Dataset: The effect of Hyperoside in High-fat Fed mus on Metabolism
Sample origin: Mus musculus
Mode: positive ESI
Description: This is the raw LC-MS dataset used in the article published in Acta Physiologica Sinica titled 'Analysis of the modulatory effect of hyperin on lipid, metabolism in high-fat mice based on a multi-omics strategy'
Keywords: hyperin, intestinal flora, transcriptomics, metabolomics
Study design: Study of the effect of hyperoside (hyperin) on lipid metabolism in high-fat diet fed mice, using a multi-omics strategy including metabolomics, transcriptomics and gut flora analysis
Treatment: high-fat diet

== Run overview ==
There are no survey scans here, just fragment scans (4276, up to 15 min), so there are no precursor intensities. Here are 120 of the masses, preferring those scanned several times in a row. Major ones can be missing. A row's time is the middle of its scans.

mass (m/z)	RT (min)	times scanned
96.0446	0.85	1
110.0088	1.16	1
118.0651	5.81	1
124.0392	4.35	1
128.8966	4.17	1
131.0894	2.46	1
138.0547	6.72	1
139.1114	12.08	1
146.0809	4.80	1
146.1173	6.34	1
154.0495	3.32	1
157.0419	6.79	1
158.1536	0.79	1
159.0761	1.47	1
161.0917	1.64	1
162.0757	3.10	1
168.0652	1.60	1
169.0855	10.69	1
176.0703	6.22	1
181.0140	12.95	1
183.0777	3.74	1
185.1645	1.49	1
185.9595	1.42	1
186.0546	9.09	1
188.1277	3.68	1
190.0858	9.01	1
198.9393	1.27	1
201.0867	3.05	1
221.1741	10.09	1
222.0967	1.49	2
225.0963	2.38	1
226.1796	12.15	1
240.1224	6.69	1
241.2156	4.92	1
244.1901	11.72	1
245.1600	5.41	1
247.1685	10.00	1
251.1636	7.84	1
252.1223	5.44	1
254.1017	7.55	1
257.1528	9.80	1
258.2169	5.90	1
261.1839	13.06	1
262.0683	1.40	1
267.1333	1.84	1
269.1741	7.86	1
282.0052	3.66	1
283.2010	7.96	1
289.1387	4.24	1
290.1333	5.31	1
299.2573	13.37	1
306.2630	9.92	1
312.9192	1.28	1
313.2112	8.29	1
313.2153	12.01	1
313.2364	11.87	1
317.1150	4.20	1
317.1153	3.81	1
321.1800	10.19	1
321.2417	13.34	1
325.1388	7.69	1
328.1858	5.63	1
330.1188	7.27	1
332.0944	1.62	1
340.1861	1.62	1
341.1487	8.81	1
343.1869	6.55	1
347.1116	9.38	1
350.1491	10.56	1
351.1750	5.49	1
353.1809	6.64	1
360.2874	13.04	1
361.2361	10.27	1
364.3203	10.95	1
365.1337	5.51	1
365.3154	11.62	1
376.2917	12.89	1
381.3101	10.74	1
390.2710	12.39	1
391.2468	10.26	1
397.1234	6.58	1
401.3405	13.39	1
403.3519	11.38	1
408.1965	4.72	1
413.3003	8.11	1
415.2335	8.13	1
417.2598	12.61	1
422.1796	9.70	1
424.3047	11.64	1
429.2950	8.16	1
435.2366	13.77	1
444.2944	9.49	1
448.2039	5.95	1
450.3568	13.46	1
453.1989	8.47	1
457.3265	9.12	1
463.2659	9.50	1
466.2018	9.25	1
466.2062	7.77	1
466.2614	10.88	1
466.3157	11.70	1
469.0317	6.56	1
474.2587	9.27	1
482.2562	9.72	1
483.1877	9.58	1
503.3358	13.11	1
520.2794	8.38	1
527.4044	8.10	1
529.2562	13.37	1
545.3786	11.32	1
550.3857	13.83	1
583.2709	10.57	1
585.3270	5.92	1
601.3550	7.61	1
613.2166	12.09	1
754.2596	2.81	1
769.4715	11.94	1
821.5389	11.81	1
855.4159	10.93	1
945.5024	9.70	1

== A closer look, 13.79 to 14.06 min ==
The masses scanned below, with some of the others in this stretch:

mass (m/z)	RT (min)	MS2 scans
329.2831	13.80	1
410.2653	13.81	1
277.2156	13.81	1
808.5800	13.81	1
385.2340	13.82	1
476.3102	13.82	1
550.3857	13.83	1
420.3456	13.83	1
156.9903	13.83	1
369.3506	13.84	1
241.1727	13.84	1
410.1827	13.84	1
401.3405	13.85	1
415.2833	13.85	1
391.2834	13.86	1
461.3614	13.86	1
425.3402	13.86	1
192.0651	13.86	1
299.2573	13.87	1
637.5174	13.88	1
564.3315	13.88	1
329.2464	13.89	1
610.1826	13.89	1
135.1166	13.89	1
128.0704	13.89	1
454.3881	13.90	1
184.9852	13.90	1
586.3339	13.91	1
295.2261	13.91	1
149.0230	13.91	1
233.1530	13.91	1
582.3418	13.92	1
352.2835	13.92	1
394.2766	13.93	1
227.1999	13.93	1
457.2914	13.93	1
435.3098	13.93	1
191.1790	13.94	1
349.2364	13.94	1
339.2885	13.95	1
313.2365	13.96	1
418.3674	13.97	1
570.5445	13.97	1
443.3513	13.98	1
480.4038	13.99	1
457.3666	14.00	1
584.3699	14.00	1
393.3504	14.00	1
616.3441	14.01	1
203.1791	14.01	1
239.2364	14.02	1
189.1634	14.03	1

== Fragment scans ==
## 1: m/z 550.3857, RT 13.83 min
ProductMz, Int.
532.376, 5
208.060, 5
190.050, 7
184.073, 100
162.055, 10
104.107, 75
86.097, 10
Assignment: Fragments are those of a lysophosphatidylcholine. Mass fits LPC 20:1, C28H56NO7P, as [M+H]+. The chain is known only by its carbons and double bonds.
Peak assignments: 86.097: C5H12N+; 104.107: C5H14NO+; 162.055: C9H8NO2+; 184.073: C5H15NO4P+; 190.050: C10H8NO3+; 208.060: C10H10NO4+; 532.376: C28H55NO6P+ (H2O lost)

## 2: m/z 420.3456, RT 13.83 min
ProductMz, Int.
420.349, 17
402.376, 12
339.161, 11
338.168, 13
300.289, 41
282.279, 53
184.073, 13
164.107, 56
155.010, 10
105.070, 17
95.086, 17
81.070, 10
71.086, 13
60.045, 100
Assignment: Best ion formula, uncertain: C26H46NO3+. (p = 0.78).
Peak assignments: 60.045: C2H6NO+; 71.086: C5H11+; 81.070: C6H9+; 95.086: C7H11+; 105.070: C8H9+; 164.107: C10H14NO+; 282.279: C18H36NO+ (C8H10O2 lost); 300.289: C18H38NO2+ (C8H8O lost); 420.349: precursor

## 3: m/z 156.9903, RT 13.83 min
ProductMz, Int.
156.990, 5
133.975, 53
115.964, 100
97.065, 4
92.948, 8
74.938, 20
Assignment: Likely inorganic or metal-containing ion. (p = 0.80)

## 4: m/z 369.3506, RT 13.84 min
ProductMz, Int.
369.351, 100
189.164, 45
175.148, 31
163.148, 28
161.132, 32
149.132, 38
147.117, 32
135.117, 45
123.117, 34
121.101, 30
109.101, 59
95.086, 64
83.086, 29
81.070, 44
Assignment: Composition C27H45+; not identified further. (p = 1.00).
Peak assignments: 81.070: C6H9+; 83.086: C6H11+; 95.086: C7H11+; 109.101: C8H13+; 121.101: C9H13+; 123.117: C9H15+; 135.117: C10H15+; 147.117: C11H15+; 149.132: C11H17+; 161.132: C12H17+; 163.148: C12H19+; 175.148: C13H19+ (C14H26 lost); 189.164: C14H21+ (C13H24 lost); 369.351: precursor

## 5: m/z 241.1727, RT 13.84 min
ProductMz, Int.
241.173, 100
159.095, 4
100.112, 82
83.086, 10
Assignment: N,N'-Dicyclohexylthiourea, C13H24N2S, [M+H]+, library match (level 2). SMILES S=C(NC1CCCCC1)NC1CCCCC1.
Peak assignments: 83.086: C6H11+ (piece *C1CCCCC1); 100.112: C6H14N+ (piece *NC1CCCCC1); 159.095: C7H15N2S+ (piece *NC(=S)NC1CCCCC1); 241.173: precursor

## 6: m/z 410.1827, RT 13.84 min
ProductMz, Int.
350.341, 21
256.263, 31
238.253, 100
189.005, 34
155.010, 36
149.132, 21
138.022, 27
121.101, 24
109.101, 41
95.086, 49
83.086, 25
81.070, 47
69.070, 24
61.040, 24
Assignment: By mass alone: 149.132 C11H17+, 121.101 C9H13+, 109.101 C8H13+, 95.086 C7H11+, 83.086 C6H11+, 81.070 C6H9+. Formula: undetermined. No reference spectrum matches.

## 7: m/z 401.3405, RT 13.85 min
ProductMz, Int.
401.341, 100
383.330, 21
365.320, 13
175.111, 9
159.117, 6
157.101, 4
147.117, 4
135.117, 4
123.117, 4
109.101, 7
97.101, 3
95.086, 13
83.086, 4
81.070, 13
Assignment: Putatively 7-Oxocholesterol (C27H44O2, [M+H]+): CC(C)CCCC(C)C1CCC2C3C(=O)C=C4CC(O)CCC4(C)C3CCC12C.
Peak assignments: 81.070: C6H9+; 83.086: C6H11+; 95.086: C7H11+; 109.101: C8H13+; 123.117: C9H15+; 135.117: C10H15+; 147.117: C11H15+; 157.101: C12H13+; 159.117: C12H15+; 175.111: C12H15O+; 365.320: C27H41+ (2 H2O lost); 383.330: C27H43O+ (H2O lost); 401.341: precursor

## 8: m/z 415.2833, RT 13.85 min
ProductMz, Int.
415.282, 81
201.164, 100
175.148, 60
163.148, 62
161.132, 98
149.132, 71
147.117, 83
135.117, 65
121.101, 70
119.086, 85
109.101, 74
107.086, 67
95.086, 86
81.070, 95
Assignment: By mass alone: 163.148 C12H19+, 161.132 C12H17+, 149.132 C11H17+, 147.117 C11H15+, 135.117 C10H15+, 121.101 C9H13+, 119.086 C9H11+, 109.101 C8H13+, 107.086 C8H11+, 95.086 C7H11+, 81.070 C6H9+. Formula: undetermined. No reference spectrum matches.

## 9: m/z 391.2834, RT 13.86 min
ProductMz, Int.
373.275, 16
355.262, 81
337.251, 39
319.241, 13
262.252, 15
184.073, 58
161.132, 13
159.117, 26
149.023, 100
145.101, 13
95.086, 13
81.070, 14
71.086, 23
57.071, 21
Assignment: Precursor ion composition C24H39O4+; no structure assigned.
Peak assignments: 57.071: C4H9+; 71.086: C5H11+; 81.070: C6H9+; 95.086: C7H11+; 145.101: C11H13+; 149.023: C8H5O3+; 159.117: C12H15+; 161.132: C12H17+; 355.262: C24H35O2+ (2 H2O lost); 373.275: C24H37O3+ (H2O lost)

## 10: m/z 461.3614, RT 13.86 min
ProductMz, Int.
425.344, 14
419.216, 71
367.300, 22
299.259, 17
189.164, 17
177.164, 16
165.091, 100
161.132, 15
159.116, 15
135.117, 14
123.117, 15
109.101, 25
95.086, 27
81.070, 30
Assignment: Best ion formula, uncertain: C29H49O4+. (p = 0.84).
Peak assignments: 81.070: C6H9+; 95.086: C7H11+; 109.101: C8H13+; 123.117: C9H15+; 135.117: C10H15+; 159.116: C12H15+; 161.132: C12H17+; 165.091: C10H13O2+; 177.164: C13H21+; 189.164: C14H21+; 299.259: C18H35O3+ (C11H14O lost); 367.300: C26H39O+

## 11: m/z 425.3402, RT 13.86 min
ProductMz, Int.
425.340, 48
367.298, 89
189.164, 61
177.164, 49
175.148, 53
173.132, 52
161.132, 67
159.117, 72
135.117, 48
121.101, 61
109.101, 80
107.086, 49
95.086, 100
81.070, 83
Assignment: Composition C29H45O2+; not identified further. (p = 0.90).
Peak assignments: 81.070: C6H9+; 95.086: C7H11+; 107.086: C8H11+; 109.101: C8H13+; 121.101: C9H13+; 135.117: C10H15+; 159.117: C12H15+; 161.132: C12H17+; 173.132: C13H17+; 175.148: C13H19+; 177.164: C13H21+; 189.164: C14H21+; 367.298: C26H39O+ (C3H6O lost); 425.340: precursor

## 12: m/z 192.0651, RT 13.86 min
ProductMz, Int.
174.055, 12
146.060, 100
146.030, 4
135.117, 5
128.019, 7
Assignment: Best ion formula, uncertain: C10H10NO3+. The call may need more than this one scan. (p = 0.70).
Peak assignments: 146.060: C9H8NO+ (CH2O2 lost); 174.055: C10H8NO2+ (H2O lost)

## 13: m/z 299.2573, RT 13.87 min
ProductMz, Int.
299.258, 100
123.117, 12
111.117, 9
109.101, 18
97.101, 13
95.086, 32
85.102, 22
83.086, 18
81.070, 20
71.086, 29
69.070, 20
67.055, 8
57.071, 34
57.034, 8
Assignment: A weak lead: MG 15:0, C18H36O4, [M+H-H2O]+. (p = 0.51).
Peak assignments: 57.034: C3H5O+; 57.071: C4H9+; 67.055: C5H7+; 69.070: C5H9+; 71.086: C5H11+; 81.070: C6H9+; 83.086: C6H11+; 85.102: C6H13+; 95.086: C7H11+; 97.101: C7H13+; 109.101: C8H13+ (C10H22O3 lost); 111.117: C8H15+ (C10H20O3 lost); 123.117: C9H15+ (C9H20O3 lost); 299.258: precursor

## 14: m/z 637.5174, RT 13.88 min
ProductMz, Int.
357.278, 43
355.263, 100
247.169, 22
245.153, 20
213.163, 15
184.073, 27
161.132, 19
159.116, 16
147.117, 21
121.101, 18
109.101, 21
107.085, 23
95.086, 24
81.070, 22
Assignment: [M+H-H2O]+ of C42H70O5; probably CCCCCC=CCC=CCCCCCCCC(=O)OC1CCC2(C)C(CCC3C2CC(O)C2(C)C(C(C)CCC(=O)O)CCC32)C1 or a near isomer. (p = 0.86).
Peak assignments: 81.070: C6H9+; 95.086: C7H11+; 107.085: C8H11+; 109.101: C8H13+; 121.101: C9H13+; 147.117: C11H15+; 159.116: C12H15+; 161.132: C12H17+; 213.163: C16H21+; 245.153: C16H21O2+; 247.169: C16H23O2+; 355.263: C24H35O2+; 357.278: C24H37O2+
Structure candidates for C42H70O5 [M+H-H2O]+, most likely first: CCCCCC=CCC=CCCCCCCCC(=O)OC1CCC2(C)C(CCC3C2CC(O)C2(C)C(C(C)CCC(=O)O)CCC32)C1: 0.33; CCCCCC=CCC=CCCCCCCCC(=O)OC1CCC2(C)C(C1)CC(O)C1C2CCC2(C)C(C(C)CCC(=O)O)CCC12 (in silico): 0.07; none of these: 0.60

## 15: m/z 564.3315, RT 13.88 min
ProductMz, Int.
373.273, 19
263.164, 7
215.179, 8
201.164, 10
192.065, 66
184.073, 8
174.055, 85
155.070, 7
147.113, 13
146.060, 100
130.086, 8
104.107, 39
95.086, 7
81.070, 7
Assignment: By mass alone: 155.070 C8H11O3+, 147.113 C6H15N2O2+, 130.086 C6H12NO2+, 104.107 C5H14NO+, 95.086 C7H11+, 81.070 C6H9+. Possible markers: 104.107 (choline). Ranked ion formulas (unconfirmed): C34H46NO6+, score 0.45. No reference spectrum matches.

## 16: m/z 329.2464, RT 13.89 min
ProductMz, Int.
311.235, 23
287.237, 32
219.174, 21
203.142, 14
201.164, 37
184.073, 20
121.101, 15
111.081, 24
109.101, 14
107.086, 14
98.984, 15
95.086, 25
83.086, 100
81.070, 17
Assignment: Composition C22H33O2+; not identified further. (p = 0.94).
Peak assignments: 81.070: C6H9+; 83.086: C6H11+; 95.086: C7H11+; 107.086: C8H11+; 109.101: C8H13+; 111.081: C7H11O+; 121.101: C9H13+; 201.164: C15H21+ (C7H12O2 lost); 203.142: C14H19O+ (C8H14O lost); 219.174: C15H23O+ (C7H10O lost); 287.237: C20H31O+ (C2H2O lost)

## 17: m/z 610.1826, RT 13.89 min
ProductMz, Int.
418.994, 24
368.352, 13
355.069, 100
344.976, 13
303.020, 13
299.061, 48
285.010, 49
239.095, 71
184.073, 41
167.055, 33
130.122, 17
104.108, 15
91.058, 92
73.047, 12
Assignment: Likely siloxane background ion. (p = 0.95)

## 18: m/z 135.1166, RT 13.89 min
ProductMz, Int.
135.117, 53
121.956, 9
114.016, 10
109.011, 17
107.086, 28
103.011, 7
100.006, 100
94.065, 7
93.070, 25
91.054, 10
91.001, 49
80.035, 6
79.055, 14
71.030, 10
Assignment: Best ion formula, uncertain: C10H15+. Much of the strong signal is not assigned to this ion.

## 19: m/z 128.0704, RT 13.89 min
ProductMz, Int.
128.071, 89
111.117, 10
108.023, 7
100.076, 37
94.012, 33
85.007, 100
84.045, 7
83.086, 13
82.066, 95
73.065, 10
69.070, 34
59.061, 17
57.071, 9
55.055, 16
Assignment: Composition C6H10NO2+; not identified further. (p = 1.00).
Peak assignments: 55.055: C4H7+ (C2H3NO2 lost); 57.071: C4H9+ (C2HNO2 lost); 69.070: C5H9+ (CHNO2 lost); 73.065: C4H9O+ (C2HNO lost); 82.066: C5H8N+ (CH2O2 lost); 84.045: C4H6NO+ (C2H4O lost); 100.076: C5H10NO+ (CO lost); 128.071: precursor

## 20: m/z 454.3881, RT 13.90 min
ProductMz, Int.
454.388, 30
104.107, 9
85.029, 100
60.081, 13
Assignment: Lipid: CAR 20:1 (C27H51NO4, [M+H]+).
Peak assignments: 60.081: C3H10N+; 85.029: C4H5O2+; 104.107: C5H14NO+; 454.388: precursor

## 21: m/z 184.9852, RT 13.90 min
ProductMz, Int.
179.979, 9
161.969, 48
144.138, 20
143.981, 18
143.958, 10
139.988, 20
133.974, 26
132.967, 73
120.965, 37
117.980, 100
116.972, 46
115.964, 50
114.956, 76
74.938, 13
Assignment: Likely inorganic or metal-containing ion. (p = 0.80)

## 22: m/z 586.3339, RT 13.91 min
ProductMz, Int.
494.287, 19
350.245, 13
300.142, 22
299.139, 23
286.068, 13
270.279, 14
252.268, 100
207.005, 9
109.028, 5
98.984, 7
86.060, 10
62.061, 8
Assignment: By mass alone: 109.028 C6H5O2+, 86.060 C4H8NO+. Formula: undetermined. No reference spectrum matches.

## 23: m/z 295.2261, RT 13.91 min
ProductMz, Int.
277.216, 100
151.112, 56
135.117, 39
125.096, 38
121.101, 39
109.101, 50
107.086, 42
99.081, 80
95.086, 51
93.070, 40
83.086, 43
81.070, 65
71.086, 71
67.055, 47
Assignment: Composition C18H31O3+; not identified further. (p = 1.00).
Peak assignments: 67.055: C5H7+; 71.086: C5H11+; 81.070: C6H9+; 83.086: C6H11+; 93.070: C7H9+; 95.086: C7H11+; 99.081: C6H11O+ (C12H20O2 lost); 107.086: C8H11+ (C10H20O3 lost); 109.101: C8H13+ (C10H18O3 lost); 121.101: C9H13+ (C9H18O3 lost); 125.096: C8H13O+ (C10H18O2 lost); 135.117: C10H15+ (C8H16O3 lost); 151.112: C10H15O+ (C8H16O2 lost); 277.216: C18H29O2+ (H2O lost)

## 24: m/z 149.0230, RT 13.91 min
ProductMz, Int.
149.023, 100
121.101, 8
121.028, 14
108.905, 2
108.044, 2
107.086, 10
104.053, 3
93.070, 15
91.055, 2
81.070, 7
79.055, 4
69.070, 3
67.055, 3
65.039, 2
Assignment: Composition C8H5O3+; not identified further.

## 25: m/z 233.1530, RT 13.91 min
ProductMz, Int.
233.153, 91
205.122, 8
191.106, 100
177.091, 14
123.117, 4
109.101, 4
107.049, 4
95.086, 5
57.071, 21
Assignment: Composition C15H21O2+; not identified further. (p = 1.00).
Peak assignments: 57.071: C4H9+ (C11H12O2 lost); 95.086: C7H11+ (C8H10O2 lost); 107.049: C7H7O+ (C8H14O lost); 109.101: C8H13+ (C7H8O2 lost); 123.117: C9H15+ (C6H6O2 lost); 177.091: C11H13O2+ (C4H8 lost); 191.106: C12H15O2+ (C3H6 lost); 205.122: C13H17O2+ (C2H4 lost); 233.153: precursor

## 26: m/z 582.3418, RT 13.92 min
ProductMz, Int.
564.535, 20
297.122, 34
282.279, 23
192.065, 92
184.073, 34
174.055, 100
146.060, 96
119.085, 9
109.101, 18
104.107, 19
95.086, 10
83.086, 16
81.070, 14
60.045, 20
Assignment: By mass alone: 119.085 C9H11+, 109.101 C8H13+, 104.107 C5H14NO+, 83.086 C6H11+, 81.070 C6H9+. Possible markers: 104.107 (choline). Formula: undetermined. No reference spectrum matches.

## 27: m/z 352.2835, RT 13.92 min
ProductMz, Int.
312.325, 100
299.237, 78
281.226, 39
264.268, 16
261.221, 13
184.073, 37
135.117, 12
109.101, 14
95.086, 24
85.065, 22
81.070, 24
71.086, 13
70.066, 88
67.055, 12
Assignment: Neutral losses: C3H9NO2 to 261.221. By mass alone: 135.117 C10H15+, 109.101 C8H13+, 95.086 C7H11+, 85.065 C5H9O+. Formula: undetermined. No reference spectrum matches.

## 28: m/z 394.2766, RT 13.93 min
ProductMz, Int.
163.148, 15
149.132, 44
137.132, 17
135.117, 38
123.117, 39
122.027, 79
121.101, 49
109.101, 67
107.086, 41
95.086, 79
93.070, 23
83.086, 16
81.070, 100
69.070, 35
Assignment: [M+H]+ of C23H39NO2S; best candidate, uncertain: S-geranylgeranyl-cysteine, CC(C)=CCCC(C)=CCCC(C)=CCCC(C)=CCSCC(N)C(=O)O. (p = 0.59). Likely class: Prenol lipids.
Peak assignments: 69.070: C5H9+; 81.070: C6H9+; 83.086: C6H11+; 93.070: C7H9+; 95.086: C7H11+; 107.086: C8H11+; 109.101: C8H13+; 121.101: C9H13+; 122.027: C3H8NO2S+; 123.117: C9H15+; 135.117: C10H15+; 137.132: C10H17+; 149.132: C11H17+; 163.148: C12H19+
Structure candidates for C23H39NO2S [M+H]+, most likely first: S-geranylgeranyl-cysteine, CC(C)=CCCC(C)=CCCC(C)=CCCC(C)=CCSCC(N)C(=O)O: 0.59; CC(C)=CCCC(C)=CCC(C=C(C)CCC=C(C)C)SCC(N)C(=O)O: 0.06; CC(C)=CCCC(C)=CCCC(C)=CCCC(C)=CCNC(CS)C(=O)O: 0.05; CC(C)=CCCC(C)=CCCC(C)=CCCC(C)=CCOC(=O)C(N)CS: 0.03; none of these: 0.27

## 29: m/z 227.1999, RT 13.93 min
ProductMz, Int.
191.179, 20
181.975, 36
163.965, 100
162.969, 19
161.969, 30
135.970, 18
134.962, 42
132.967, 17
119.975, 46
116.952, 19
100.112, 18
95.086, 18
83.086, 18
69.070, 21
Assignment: Best ion formula, uncertain: C14H27O2+. The call may need more than this one scan. Much of the strong signal is not assigned to this ion.

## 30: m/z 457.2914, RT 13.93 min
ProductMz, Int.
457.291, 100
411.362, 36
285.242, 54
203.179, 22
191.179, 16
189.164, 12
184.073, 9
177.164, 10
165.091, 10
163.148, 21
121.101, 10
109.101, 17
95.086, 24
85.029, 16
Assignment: Best ion formula, uncertain: C26H42NaO5+. This ion alone may not settle the call. (p = 0.76).
Peak assignments: 85.029: C4H5O2+; 95.086: C7H11+; 109.101: C8H13+; 121.101: C9H13+; 163.148: C12H19+; 165.091: C10H13O2+; 177.164: C13H21+; 189.164: C14H21+; 191.179: C14H23+; 203.179: C15H23+; 285.242: C17H33O3+ (C9H9NaO2 lost); 457.291: precursor

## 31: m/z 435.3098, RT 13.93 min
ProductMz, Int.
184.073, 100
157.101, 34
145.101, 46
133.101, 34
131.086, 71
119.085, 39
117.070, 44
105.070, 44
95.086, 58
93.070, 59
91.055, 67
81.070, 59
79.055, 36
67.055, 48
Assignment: By mass alone: 157.101 C12H13+, 145.101 C11H13+, 133.101 C10H13+, 131.086 C10H11+, 119.085 C9H11+, 117.070 C9H9+, 105.070 C8H9+, 95.086 C7H11+, 93.070 C7H9+, 91.055 C7H7+, 81.070 C6H9+. Possible markers: 91.055 (benzyl or tropylium). Formula: undetermined. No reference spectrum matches.

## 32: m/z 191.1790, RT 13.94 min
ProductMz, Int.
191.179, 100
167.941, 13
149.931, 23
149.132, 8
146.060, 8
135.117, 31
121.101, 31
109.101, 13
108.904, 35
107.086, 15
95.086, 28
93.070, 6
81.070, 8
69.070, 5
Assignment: Best ion formula, uncertain: C14H23+. (p = 0.81).
Peak assignments: 69.070: C5H9+ (C9H14 lost); 81.070: C6H9+ (C8H14 lost); 93.070: C7H9+ (C7H14 lost); 95.086: C7H11+ (C7H12 lost); 107.086: C8H11+ (C6H12 lost); 109.101: C8H13+ (C6H10 lost); 121.101: C9H13+ (C5H10 lost); 135.117: C10H15+ (C4H8 lost); 149.132: C11H17+ (C3H6 lost); 191.179: precursor

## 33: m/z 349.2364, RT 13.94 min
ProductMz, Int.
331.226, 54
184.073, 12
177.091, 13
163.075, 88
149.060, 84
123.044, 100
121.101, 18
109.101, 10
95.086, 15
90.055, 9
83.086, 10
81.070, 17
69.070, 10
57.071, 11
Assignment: Composition C21H33O4+; not identified further. (p = 0.99).
Peak assignments: 57.071: C4H9+; 69.070: C5H9+; 81.070: C6H9+; 83.086: C6H11+; 95.086: C7H11+; 109.101: C8H13+; 121.101: C9H13+; 123.044: C7H7O2+; 149.060: C9H9O2+; 163.075: C10H11O2+ (C11H22O2 lost); 177.091: C11H13O2+ (C10H20O2 lost); 331.226: C21H31O3+ (H2O lost)

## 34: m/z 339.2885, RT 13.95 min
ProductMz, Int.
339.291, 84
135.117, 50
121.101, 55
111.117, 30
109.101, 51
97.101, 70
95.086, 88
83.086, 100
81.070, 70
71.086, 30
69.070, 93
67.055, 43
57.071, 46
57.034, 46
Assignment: Ion C21H39O3+, likely [M+H-H2O]+ of C21H40O4; structure open. (p = 0.97).
Peak assignments: 57.034: C3H5O+; 57.071: C4H9+; 67.055: C5H7+; 69.070: C5H9+; 71.086: C5H11+; 81.070: C6H9+; 83.086: C6H11+; 95.086: C7H11+; 97.101: C7H13+; 109.101: C8H13+; 111.117: C8H15+; 121.101: C9H13+; 135.117: C10H15+; 339.291: precursor

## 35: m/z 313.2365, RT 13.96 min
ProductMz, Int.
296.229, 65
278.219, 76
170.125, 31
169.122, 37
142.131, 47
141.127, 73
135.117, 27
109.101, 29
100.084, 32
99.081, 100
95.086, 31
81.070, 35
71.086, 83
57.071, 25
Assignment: Composition C18H33O4+; not identified further. (p = 0.98).
Peak assignments: 57.071: C4H9+; 71.086: C5H11+; 81.070: C6H9+; 95.086: C7H11+; 99.081: C6H11O+; 109.101: C8H13+; 135.117: C10H15+ (C8H18O4 lost); 141.127: C9H17O+ (C9H16O3 lost); 169.122: C10H17O2+ (C8H16O2 lost)

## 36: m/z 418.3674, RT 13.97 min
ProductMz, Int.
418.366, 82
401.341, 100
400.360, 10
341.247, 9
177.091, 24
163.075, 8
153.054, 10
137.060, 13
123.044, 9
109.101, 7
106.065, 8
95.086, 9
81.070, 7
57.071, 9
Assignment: Composition C27H48NO2+; not identified further. (p = 0.99).
Peak assignments: 57.071: C4H9+; 81.070: C6H9+; 95.086: C7H11+; 109.101: C8H13+; 123.044: C7H7O2+; 137.060: C8H9O2+; 163.075: C10H11O2+; 177.091: C11H13O2+; 401.341: C27H45O2+ (NH3 lost); 418.366: precursor

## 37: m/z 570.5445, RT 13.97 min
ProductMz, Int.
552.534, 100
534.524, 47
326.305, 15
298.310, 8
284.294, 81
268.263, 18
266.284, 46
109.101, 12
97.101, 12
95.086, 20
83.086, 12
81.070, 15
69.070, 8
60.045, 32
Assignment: Ion C35H72NO4+, likely [M+H]+ of C35H71NO4; structure open. (p = 0.98).
Peak assignments: 60.045: C2H6NO+; 69.070: C5H9+; 81.070: C6H9+; 83.086: C6H11+; 95.086: C7H11+; 97.101: C7H13+; 109.101: C8H13+; 266.284: C18H36N+; 268.263: C17H34NO+; 284.294: C18H38NO+; 298.310: C19H40NO+; 326.305: C20H40NO2+; 534.524: C35H68NO2+ (2 H2O lost); 552.534: C35H70NO3+ (H2O lost)

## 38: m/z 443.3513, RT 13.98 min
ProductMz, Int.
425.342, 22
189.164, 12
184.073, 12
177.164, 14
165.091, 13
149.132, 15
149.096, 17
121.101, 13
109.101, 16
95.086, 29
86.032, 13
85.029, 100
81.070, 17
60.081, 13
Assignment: Composition C29H47O3+; not identified further. (p = 0.99).
Peak assignments: 81.070: C6H9+; 85.029: C4H5O2+; 95.086: C7H11+; 109.101: C8H13+; 121.101: C9H13+; 149.096: C10H13O+; 149.132: C11H17+; 165.091: C10H13O2+; 177.164: C13H21+; 189.164: C14H21+; 425.342: C29H45O2+ (H2O lost)

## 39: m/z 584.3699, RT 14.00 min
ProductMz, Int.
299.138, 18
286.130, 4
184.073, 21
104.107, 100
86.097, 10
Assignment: Best ion formula, uncertain: C31H55NO7P+. (p = 0.78). Likely class: Glycerophospholipids.
Peak assignments: 86.097: C5H12N+; 104.107: C5H14NO+; 184.073: C5H15NO4P+

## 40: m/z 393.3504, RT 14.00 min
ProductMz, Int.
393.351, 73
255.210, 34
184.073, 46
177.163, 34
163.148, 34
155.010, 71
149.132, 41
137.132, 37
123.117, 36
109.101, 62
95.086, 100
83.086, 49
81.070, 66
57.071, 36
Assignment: By mass alone: 163.148 C12H19+, 149.132 C11H17+, 137.132 C10H17+, 123.117 C9H15+, 109.101 C8H13+, 95.086 C7H11+, 83.086 C6H11+, 81.070 C6H9+. Formula: undetermined. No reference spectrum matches.

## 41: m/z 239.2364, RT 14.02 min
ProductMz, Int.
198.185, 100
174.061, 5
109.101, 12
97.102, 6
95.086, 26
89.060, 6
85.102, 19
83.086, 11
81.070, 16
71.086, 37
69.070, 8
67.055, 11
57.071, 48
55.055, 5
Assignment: Composition C16H31O+; not identified further. (p = 1.00).
Peak assignments: 55.055: C4H7+ (C12H24O lost); 57.071: C4H9+ (C12H22O lost); 67.055: C5H7+ (C11H24O lost); 69.070: C5H9+ (C11H22O lost); 71.086: C5H11+ (C11H20O lost); 81.070: C6H9+ (C10H22O lost); 83.086: C6H11+ (C10H20O lost); 85.102: C6H13+ (C10H18O lost); 95.086: C7H11+ (C9H20O lost); 97.102: C7H13+ (C9H18O lost); 109.101: C8H13+ (C8H18O lost)

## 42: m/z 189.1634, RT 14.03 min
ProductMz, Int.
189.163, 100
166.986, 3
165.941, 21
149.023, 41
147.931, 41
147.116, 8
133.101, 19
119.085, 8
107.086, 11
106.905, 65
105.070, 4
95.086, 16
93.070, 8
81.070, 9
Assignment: Best ion formula, uncertain: C14H21+. Much of the strong signal is not assigned to this ion.

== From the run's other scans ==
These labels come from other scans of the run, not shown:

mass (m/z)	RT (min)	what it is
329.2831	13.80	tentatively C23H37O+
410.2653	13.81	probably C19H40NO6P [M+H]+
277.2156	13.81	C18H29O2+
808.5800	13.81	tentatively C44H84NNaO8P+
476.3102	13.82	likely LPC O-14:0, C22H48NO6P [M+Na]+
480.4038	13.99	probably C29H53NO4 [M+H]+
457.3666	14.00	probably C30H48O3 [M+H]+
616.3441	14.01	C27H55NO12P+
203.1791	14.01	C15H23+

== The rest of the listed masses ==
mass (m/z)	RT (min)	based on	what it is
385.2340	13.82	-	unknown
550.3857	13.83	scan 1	LPC 20:1, C28H56NO7P [M+H]+
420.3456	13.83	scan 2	tentatively C26H46NO3+
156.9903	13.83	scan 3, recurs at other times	probably an inorganic or metal-containing ion (perhaps background, or a peak's tail)
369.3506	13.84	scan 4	C27H45+
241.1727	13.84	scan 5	putatively N,N'-Dicyclohexylthiourea, C13H24N2S [M+H]+, usually a lab contaminant
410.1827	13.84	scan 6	unknown
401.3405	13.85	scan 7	putatively 7-Oxocholesterol, C27H44O2 [M+H]+
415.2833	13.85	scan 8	unknown
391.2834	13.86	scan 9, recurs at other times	C24H39O4+ (perhaps background, or a peak's tail)
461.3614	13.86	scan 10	tentatively C29H49O4+
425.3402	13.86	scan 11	C29H45O2+
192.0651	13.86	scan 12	tentatively C10H10NO3+
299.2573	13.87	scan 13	tentatively MG 15:0, C18H36O4 [M+H-H2O]+
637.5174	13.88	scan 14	likely CCCCCC=CCC=CCCCCCCCC(=O)OC1CCC2(C)C(CCC3C2CC(O)C2(C)C(C(C)CCC(=O)O)CCC32)C1 or an isomer, C42H70O5 [M+H-H2O]+
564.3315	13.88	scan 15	unknown
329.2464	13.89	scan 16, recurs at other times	C22H33O2+ (perhaps background, or a peak's tail)
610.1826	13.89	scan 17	probably a siloxane background ion
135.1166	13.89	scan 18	tentatively C10H15+ (the spectrum may be mixed)
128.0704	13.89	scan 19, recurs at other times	C6H10NO2+ (perhaps background, or a peak's tail)
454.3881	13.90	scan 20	CAR 20:1, C27H51NO4 [M+H]+
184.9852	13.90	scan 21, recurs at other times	probably an inorganic or metal-containing ion (perhaps background, or a peak's tail)
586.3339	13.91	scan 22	unknown
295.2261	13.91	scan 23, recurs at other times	C18H31O3+ (perhaps background, or a peak's tail)
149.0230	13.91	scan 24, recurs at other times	probably C8H5O3+ (perhaps background, or a peak's tail)
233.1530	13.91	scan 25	C15H21O2+
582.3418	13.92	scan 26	unknown
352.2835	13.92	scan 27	unknown
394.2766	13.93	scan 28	tentatively S-geranylgeranyl-cysteine, C23H39NO2S [M+H]+
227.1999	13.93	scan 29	tentatively C14H27O2+ (the spectrum may be mixed)
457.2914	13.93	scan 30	tentatively C26H42NaO5+
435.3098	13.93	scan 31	unknown
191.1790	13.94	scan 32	tentatively C14H23+
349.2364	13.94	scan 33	C21H33O4+
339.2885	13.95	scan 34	probably C21H40O4 [M+H-H2O]+
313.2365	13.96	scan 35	C18H33O4+
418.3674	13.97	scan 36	C27H48NO2+
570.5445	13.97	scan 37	probably C35H71NO4 [M+H]+
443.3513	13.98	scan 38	C29H47O3+
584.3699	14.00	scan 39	tentatively C31H55NO7P+
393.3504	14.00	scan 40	unknown
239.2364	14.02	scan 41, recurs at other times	C16H31O+ (perhaps background, or a peak's tail)
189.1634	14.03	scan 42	tentatively C14H21+ (the spectrum may be mixed)